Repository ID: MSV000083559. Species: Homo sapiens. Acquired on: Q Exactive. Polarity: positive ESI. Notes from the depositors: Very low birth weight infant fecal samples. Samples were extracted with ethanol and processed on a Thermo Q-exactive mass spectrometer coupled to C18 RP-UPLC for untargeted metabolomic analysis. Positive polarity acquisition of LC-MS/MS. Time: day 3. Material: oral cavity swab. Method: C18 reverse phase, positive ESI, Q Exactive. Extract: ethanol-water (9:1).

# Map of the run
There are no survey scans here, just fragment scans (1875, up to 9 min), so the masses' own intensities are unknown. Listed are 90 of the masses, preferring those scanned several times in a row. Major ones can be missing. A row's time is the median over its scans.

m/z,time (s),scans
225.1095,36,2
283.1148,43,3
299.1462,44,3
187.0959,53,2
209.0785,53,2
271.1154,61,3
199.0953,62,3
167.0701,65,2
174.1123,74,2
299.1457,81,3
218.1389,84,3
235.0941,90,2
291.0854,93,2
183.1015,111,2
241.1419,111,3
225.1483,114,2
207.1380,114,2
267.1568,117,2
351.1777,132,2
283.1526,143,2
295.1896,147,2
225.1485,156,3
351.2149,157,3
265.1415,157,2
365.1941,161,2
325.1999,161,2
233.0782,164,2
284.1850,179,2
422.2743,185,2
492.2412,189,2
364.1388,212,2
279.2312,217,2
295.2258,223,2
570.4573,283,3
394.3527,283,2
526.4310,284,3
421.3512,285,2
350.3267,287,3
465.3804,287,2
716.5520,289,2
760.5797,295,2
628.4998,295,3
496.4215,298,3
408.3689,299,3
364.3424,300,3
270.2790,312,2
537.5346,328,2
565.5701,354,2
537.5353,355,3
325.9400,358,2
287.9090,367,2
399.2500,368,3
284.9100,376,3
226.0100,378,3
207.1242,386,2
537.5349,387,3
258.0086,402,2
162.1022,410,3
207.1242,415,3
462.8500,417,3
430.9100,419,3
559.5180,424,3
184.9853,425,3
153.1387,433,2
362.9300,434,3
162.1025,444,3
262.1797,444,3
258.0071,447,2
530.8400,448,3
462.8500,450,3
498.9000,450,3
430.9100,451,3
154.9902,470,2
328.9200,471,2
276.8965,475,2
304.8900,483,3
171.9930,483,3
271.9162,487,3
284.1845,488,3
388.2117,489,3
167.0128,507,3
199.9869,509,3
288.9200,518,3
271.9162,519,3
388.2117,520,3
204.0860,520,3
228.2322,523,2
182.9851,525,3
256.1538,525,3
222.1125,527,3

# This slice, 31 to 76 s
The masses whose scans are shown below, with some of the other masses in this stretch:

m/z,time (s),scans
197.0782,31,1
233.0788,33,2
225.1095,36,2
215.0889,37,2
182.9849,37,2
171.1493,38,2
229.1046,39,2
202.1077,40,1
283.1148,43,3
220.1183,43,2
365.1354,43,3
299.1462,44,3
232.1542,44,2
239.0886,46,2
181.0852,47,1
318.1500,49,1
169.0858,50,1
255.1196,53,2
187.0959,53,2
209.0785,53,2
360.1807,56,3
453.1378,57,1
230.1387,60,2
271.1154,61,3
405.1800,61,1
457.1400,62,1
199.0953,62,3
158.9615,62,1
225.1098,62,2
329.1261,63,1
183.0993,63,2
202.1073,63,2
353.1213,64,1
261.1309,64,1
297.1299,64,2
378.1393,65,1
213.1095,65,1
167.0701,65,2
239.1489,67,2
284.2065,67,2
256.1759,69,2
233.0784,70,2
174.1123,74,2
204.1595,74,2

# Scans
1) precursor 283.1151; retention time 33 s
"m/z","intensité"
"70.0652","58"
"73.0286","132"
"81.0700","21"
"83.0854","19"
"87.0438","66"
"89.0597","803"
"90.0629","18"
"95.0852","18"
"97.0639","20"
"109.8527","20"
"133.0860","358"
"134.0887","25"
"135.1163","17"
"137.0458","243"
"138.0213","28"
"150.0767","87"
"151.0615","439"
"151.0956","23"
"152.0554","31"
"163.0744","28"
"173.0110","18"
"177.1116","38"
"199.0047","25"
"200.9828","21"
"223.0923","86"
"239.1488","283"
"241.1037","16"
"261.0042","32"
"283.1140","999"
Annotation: Best ion formula, uncertain: C12H20NaO6+. This scan alone may not settle the call.
Annotated peaks: 283.1140: C12H20NaO6+ (precursor); 177.1116: C8H17O4+ loss of C4H3NaO2; 133.0860: C6H13O3+ loss of C6H7NaO3; 89.0597: C4H9O2+ loss of C8H11NaO4; 87.0438: C4H7O2+ loss of C8H13NaO4; 73.0286: C3H5O2+

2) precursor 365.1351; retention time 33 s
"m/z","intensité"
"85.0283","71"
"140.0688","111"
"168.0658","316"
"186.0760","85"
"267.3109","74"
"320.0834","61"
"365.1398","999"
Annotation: By mass alone: 168.0658 C8H10NO3+, 85.0283 C4H5O2+.

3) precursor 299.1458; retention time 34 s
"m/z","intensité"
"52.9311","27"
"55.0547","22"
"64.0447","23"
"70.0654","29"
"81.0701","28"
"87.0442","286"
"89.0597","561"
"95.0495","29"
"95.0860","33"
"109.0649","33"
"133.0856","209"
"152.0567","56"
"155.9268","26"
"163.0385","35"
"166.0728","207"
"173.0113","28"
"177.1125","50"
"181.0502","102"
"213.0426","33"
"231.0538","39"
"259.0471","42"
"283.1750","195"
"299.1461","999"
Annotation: Best ion formula, uncertain: C13H24NaO6+. This scan alone may not settle the call.
Annotated peaks: 299.1461: C13H24NaO6+ (precursor); 177.1125: C8H17O4+ loss of C5H7NaO2; 133.0856: C6H13O3+ loss of C7H11NaO3; 109.0649: C7H9O+; 95.0860: C7H11+; 95.0495: C6H7O+; 89.0597: C4H9O2+; 87.0442: C4H7O2+; 81.0701: C6H9+

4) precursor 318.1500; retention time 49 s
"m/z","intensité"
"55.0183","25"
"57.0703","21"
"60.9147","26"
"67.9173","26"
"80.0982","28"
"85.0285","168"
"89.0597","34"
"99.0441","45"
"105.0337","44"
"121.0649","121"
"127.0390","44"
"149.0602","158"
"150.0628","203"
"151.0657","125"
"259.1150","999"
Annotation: By mass alone: 121.0649 C8H9O+, 85.0285 C4H5O2+.

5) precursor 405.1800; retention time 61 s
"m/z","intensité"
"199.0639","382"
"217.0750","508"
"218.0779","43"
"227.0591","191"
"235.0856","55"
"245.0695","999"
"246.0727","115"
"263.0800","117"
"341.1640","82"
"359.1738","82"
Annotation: Ranked ion formulas (unconfirmed): C16H29N4O6S+ 0.33.

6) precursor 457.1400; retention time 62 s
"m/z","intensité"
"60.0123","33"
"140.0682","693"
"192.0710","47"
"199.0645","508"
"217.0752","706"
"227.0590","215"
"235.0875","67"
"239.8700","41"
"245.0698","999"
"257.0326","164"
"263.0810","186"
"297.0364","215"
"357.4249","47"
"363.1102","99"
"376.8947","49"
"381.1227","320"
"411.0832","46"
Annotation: Ranked ion formulas (unconfirmed): C21H26N2NaO6S+ 0.32.

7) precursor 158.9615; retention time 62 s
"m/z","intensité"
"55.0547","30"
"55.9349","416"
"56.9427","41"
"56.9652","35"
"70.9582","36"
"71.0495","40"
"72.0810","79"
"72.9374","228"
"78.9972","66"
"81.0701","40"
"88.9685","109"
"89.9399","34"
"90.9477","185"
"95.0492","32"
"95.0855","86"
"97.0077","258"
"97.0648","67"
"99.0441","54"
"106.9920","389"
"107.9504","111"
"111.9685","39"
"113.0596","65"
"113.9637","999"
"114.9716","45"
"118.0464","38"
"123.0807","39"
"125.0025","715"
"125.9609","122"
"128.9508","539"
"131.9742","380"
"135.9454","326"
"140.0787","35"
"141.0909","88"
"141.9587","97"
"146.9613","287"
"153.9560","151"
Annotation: Reads as salt cluster ion.

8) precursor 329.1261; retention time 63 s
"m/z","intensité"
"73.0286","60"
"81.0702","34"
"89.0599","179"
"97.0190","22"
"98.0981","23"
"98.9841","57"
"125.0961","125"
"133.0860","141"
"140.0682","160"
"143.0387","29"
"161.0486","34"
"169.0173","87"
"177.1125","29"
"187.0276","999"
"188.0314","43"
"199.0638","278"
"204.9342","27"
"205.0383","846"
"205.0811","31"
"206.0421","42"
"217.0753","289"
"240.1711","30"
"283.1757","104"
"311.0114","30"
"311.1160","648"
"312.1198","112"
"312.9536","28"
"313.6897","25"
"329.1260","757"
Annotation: Mass differences fit H2O to 311.1160. By mass alone: 133.0860 C6H13O3+, 125.0961 C8H13O+, 89.0599 C4H9O2+, 73.0286 C3H5O2+. Possible markers: 89.0599 (polyethylene glycol unit). Ranked ion formulas (unconfirmed): C12H27O6P2+ 0.20.

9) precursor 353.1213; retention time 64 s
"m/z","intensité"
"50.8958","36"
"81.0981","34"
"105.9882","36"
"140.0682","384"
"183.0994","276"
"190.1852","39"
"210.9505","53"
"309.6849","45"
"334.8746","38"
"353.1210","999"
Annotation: Best ion formula, uncertain: C15H22NaO8+. This scan alone may not settle the call.

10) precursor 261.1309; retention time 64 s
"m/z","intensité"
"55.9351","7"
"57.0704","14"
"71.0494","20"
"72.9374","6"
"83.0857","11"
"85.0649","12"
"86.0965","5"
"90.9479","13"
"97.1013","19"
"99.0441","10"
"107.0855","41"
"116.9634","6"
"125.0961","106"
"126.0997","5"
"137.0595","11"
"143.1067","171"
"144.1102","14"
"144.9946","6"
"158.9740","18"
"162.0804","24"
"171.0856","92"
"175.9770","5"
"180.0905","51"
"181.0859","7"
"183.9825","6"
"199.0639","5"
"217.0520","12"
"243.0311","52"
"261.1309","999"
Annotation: Likely pentaethylene glycol, OCCOCCOCCOCCOCCO (C10H22O6, [M+Na]+). Class: Organooxygen compounds. Another ion of the same compound would help confirm this.
Annotated peaks: 261.1309: C10H22NaO6+ (precursor); 143.1067: C8H15O2+; 137.0595: C8H9O2+; 125.0961: C8H13O+; 107.0855: C8H11+; 99.0441: C5H7O2+; 97.1013: C7H13+; 85.0649: C5H9O+; 83.0857: C6H11+; 71.0494: C4H7O+; 57.0704: C4H9+

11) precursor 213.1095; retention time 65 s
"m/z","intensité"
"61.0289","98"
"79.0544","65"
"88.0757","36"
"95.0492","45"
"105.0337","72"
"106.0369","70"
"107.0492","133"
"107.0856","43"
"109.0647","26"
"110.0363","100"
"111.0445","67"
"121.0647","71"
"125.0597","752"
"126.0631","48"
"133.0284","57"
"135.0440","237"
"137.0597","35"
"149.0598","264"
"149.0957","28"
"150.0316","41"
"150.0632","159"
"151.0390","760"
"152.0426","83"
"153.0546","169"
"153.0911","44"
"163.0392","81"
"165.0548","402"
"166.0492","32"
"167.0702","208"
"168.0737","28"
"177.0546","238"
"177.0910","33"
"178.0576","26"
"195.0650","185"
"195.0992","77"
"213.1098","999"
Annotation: Best ion formula, uncertain: C9H18NaO4+. The call may need more than this one scan. Much of the strong signal is not assigned to this ion.

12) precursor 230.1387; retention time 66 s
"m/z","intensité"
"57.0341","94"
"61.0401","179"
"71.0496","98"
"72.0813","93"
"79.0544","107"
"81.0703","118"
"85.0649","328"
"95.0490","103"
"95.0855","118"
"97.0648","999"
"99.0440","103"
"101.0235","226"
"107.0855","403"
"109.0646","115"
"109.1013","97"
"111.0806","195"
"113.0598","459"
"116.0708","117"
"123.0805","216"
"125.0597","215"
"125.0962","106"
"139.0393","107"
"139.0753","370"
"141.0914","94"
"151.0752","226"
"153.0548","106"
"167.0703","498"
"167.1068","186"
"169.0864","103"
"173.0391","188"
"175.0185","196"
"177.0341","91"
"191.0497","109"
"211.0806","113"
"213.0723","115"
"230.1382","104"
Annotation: Likely formula C11H16O4 ([M+NH4]+, ion C11H20NO4+).
Annotated peaks: 230.1382: C11H20NO4+ (precursor); 169.0864: C9H13O3+ loss of C2H7NO; 167.1068: C10H15O2+ loss of CH5NO2; 167.0703: C9H11O3+; 153.0548: C8H9O3+; 151.0752: C9H11O2+; 141.0914: C8H13O2+ loss of C3H7NO2; 139.0753: C8H11O2+ loss of C3H9NO2; 125.0962: C8H13O+ loss of C3H7NO3; 125.0597: C7H9O2+ loss of C4H11NO2; 123.0805: C8H11O+ loss of C3H9NO3; 113.0598: C6H9O2+ loss of C5H11NO2; 111.0806: C7H11O+ loss of C4H9NO3; 109.1013: C8H13+ loss of C3H7NO4; 109.0646: C7H9O+ loss of C4H11NO3; 107.0855: C8H11+ loss of C3H9NO4; 101.0235: C4H5O3+ loss of C7H15NO; 99.0440: C5H7O2+ loss of C6H13NO2; 97.0648: C6H9O+ loss of C5H11NO3; 95.0855: C7H11+ loss of C4H9NO4; 95.0490: C6H7O+ loss of C5H13NO3; 85.0649: C5H9O+ loss of C6H11NO3; 81.0703: C6H9+ loss of C5H11NO4; 79.0544: C6H7+ loss of C5H13NO4; 71.0496: C4H7O+ loss of C7H13NO3; 57.0341: C3H5O+ loss of C8H15NO3

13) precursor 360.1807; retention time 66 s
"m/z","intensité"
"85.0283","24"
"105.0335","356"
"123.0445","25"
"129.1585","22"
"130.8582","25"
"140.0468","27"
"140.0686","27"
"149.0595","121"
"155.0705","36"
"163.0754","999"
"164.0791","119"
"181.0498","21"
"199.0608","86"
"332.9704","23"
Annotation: [M+NH4]+ of C20H22O5; best candidate, uncertain: Di(propylene glycol) dibenzoate, CC(COCC(C)OC(=O)c1ccccc1)OC(=O)c1ccccc1. Class: Benzene and substituted derivatives.
Annotated peaks: 199.0608: C9H11O5+ loss of C11H15N; 163.0754: C10H11O2+ loss of C10H15NO3; 149.0595: C9H9O2+; 105.0335: C7H5O+
Ranked candidates for C20H22O5 [M+NH4]+: Di(propylene glycol) dibenzoate, CC(COCC(C)OC(=O)c1ccccc1)OC(=O)c1ccccc1: 61%; 2-(2-benzoyloxypropoxy)propyl benzoate, CC(COC(=O)c1ccccc1)OCC(C)OC(=O)c1ccccc1: 14%; 2-(1-benzoyloxypropan-2-yloxy)propyl benzoate, CC(COC(=O)c1ccccc1)OC(C)COC(=O)c1ccccc1: 6%; 3-(3-benzoyloxypropoxy)propyl benzoate, O=C(OCCCOCCCOC(=O)c1ccccc1)c1ccccc1: 4%; other: 15%

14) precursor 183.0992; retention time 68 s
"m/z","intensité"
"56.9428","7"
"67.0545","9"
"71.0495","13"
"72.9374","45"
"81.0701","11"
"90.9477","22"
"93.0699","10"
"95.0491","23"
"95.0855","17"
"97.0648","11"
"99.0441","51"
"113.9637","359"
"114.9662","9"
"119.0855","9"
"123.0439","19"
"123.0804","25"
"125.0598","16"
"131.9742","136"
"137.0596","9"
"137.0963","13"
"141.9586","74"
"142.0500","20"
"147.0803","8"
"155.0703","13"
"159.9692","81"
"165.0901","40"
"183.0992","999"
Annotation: Best ion formula, uncertain: C6H11N6O+. This scan alone may not settle the call.

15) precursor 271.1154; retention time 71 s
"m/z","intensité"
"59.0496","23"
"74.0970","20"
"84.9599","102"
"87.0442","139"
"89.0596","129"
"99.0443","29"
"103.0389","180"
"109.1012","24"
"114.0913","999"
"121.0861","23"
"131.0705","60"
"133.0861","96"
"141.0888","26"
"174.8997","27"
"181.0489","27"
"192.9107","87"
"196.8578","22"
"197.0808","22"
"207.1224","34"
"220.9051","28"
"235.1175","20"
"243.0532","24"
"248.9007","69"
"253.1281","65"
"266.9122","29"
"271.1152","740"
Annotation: Best ion formula, uncertain: C11H20NaO6+. This scan alone may not settle the call.

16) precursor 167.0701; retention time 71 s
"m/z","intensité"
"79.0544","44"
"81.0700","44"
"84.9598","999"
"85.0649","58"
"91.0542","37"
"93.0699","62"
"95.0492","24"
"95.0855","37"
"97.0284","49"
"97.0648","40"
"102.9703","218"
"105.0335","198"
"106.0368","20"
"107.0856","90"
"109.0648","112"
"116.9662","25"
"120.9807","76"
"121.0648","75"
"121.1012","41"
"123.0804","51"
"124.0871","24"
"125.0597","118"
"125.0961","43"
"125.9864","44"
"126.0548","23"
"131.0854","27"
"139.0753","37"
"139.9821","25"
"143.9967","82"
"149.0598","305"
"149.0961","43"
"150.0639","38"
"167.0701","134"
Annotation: Likely formula C9H10O3 ([M+H]+, ion C9H11O3+). Much of the strong signal is not assigned to this ion.

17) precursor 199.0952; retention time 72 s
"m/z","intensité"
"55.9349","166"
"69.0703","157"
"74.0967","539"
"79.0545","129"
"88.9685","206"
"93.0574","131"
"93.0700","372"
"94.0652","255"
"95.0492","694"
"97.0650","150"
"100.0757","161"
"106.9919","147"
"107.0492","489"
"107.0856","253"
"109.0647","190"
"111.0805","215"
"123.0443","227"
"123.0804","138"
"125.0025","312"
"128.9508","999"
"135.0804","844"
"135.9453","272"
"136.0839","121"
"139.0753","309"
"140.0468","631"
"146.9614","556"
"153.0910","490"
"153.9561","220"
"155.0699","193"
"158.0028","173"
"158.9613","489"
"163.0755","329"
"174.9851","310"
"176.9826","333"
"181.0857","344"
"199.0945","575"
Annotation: Mass differences fit H2O to 181.0857, CH2O2 to 153.0910, C2H4O2 to 139.0753, CH2O2 + H2O to 135.0804. By mass alone: 135.0804 C9H11O+, 123.0804 C8H11O+, 123.0443 C7H7O2+, 111.0805 C7H11O+, 109.0647 C7H9O+, 107.0856 C8H11+, 107.0492 C7H7O+, 97.0650 C6H9O+, 95.0492 C6H7O+, 94.0652 C6H8N+, 93.0700 C7H9+, 79.0545 C6H7+, 69.0703 C5H9+.

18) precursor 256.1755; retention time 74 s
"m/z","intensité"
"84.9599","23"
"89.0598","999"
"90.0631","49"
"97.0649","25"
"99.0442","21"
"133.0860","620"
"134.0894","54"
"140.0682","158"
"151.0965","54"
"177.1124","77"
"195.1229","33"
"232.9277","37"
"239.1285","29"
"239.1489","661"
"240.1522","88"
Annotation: Elutes with scan 10, and the two masses fit one molecule, C10H22O6, as [M+Na]+ there and [M+NH4]+ here. Likely pentaethylene glycol, OCCOCCOCCOCCOCCO (C10H22O6, [M+NH4]+). Class: Organooxygen compounds.
Annotated peaks: 239.1489: C10H23O6+ loss of NH3; 177.1124: C8H17O4+ (*CCOCCOCCOCCO); 151.0965: C6H15O4+ (*OCCOCCOCCO); 133.0860: C6H13O3+ (*CCOCCOCCO); 89.0598: C4H9O2+ (*CCOCCO)
Ranked candidates for C10H22O6 [M+NH4]+: pentaethylene glycol, OCCOCCOCCOCCOCCO: 90%; other: 10%

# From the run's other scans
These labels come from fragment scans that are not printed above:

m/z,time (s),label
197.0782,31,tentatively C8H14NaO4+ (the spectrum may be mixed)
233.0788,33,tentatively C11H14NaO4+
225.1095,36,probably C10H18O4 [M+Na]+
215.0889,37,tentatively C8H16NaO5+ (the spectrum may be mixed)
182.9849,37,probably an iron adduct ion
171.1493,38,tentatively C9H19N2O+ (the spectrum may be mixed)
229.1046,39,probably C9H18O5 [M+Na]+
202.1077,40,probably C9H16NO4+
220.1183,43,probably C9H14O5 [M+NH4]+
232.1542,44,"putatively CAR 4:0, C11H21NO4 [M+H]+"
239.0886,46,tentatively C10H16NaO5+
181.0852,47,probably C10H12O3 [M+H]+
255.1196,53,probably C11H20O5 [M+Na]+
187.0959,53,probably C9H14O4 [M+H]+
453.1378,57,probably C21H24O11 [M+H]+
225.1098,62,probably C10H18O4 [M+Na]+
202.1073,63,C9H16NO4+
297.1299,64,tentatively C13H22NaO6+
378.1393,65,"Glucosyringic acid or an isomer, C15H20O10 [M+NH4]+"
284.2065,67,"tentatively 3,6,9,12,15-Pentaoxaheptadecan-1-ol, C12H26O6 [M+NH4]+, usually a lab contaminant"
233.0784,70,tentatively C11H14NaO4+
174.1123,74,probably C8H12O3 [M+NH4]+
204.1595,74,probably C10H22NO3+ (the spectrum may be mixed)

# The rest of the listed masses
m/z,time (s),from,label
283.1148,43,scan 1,tentatively C12H20NaO6+
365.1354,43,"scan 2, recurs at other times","no label (perhaps background, or a peak's tail)"
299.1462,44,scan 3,tentatively C13H24NaO6+
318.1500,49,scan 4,no label
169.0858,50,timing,probably [M+H-H2O]+ of the molecule that gives 187.0959 (C9H14O4)
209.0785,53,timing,probably [M+Na]+ of the molecule that gives 187.0959 (C9H14O4)
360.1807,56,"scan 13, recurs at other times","tentatively Di(propylene glycol) dibenzoate, C20H22O5 [M+NH4]+, usually a lab contaminant (perhaps background, or a peak's tail)"
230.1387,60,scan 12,probably C11H16O4 [M+NH4]+
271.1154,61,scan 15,tentatively C11H20NaO6+
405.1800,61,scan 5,no label
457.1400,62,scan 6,no label
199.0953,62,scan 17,no label
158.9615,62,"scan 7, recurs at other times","probably a salt cluster ion (perhaps background, or a peak's tail)"
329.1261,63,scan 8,no label
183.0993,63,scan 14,tentatively C6H11N6O+
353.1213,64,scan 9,tentatively C15H22NaO8+
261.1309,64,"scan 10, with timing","probably [M+Na]+ of the molecule that gives 256.1759 (likely pentaethylene glycol), usually a lab contaminant"
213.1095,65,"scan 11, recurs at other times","tentatively C9H18NaO4+ (the spectrum may be mixed) (perhaps background, or a peak's tail)"
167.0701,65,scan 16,probably C9H10O3 [M+H]+ (the spectrum may be mixed)
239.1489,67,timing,"probably [M+H]+ of the molecule that gives 256.1759 (likely pentaethylene glycol), usually a lab contaminant"
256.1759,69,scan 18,"likely pentaethylene glycol, C10H22O6 [M+NH4]+, usually a lab contaminant"

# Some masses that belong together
- At 53 s, 3 masses probably come from one molecule, C9H14O4: 187.0959 [M+H]+, 209.0785 [M+Na]+ and 169.0858 [M+H-H2O]+.
- At 69 s, 3 masses probably come from one molecule, likely pentaethylene glycol (C10H22O6), usually a lab contaminant: 256.1759 [M+NH4]+, 239.1489 [M+H]+ and 261.1309 [M+Na]+.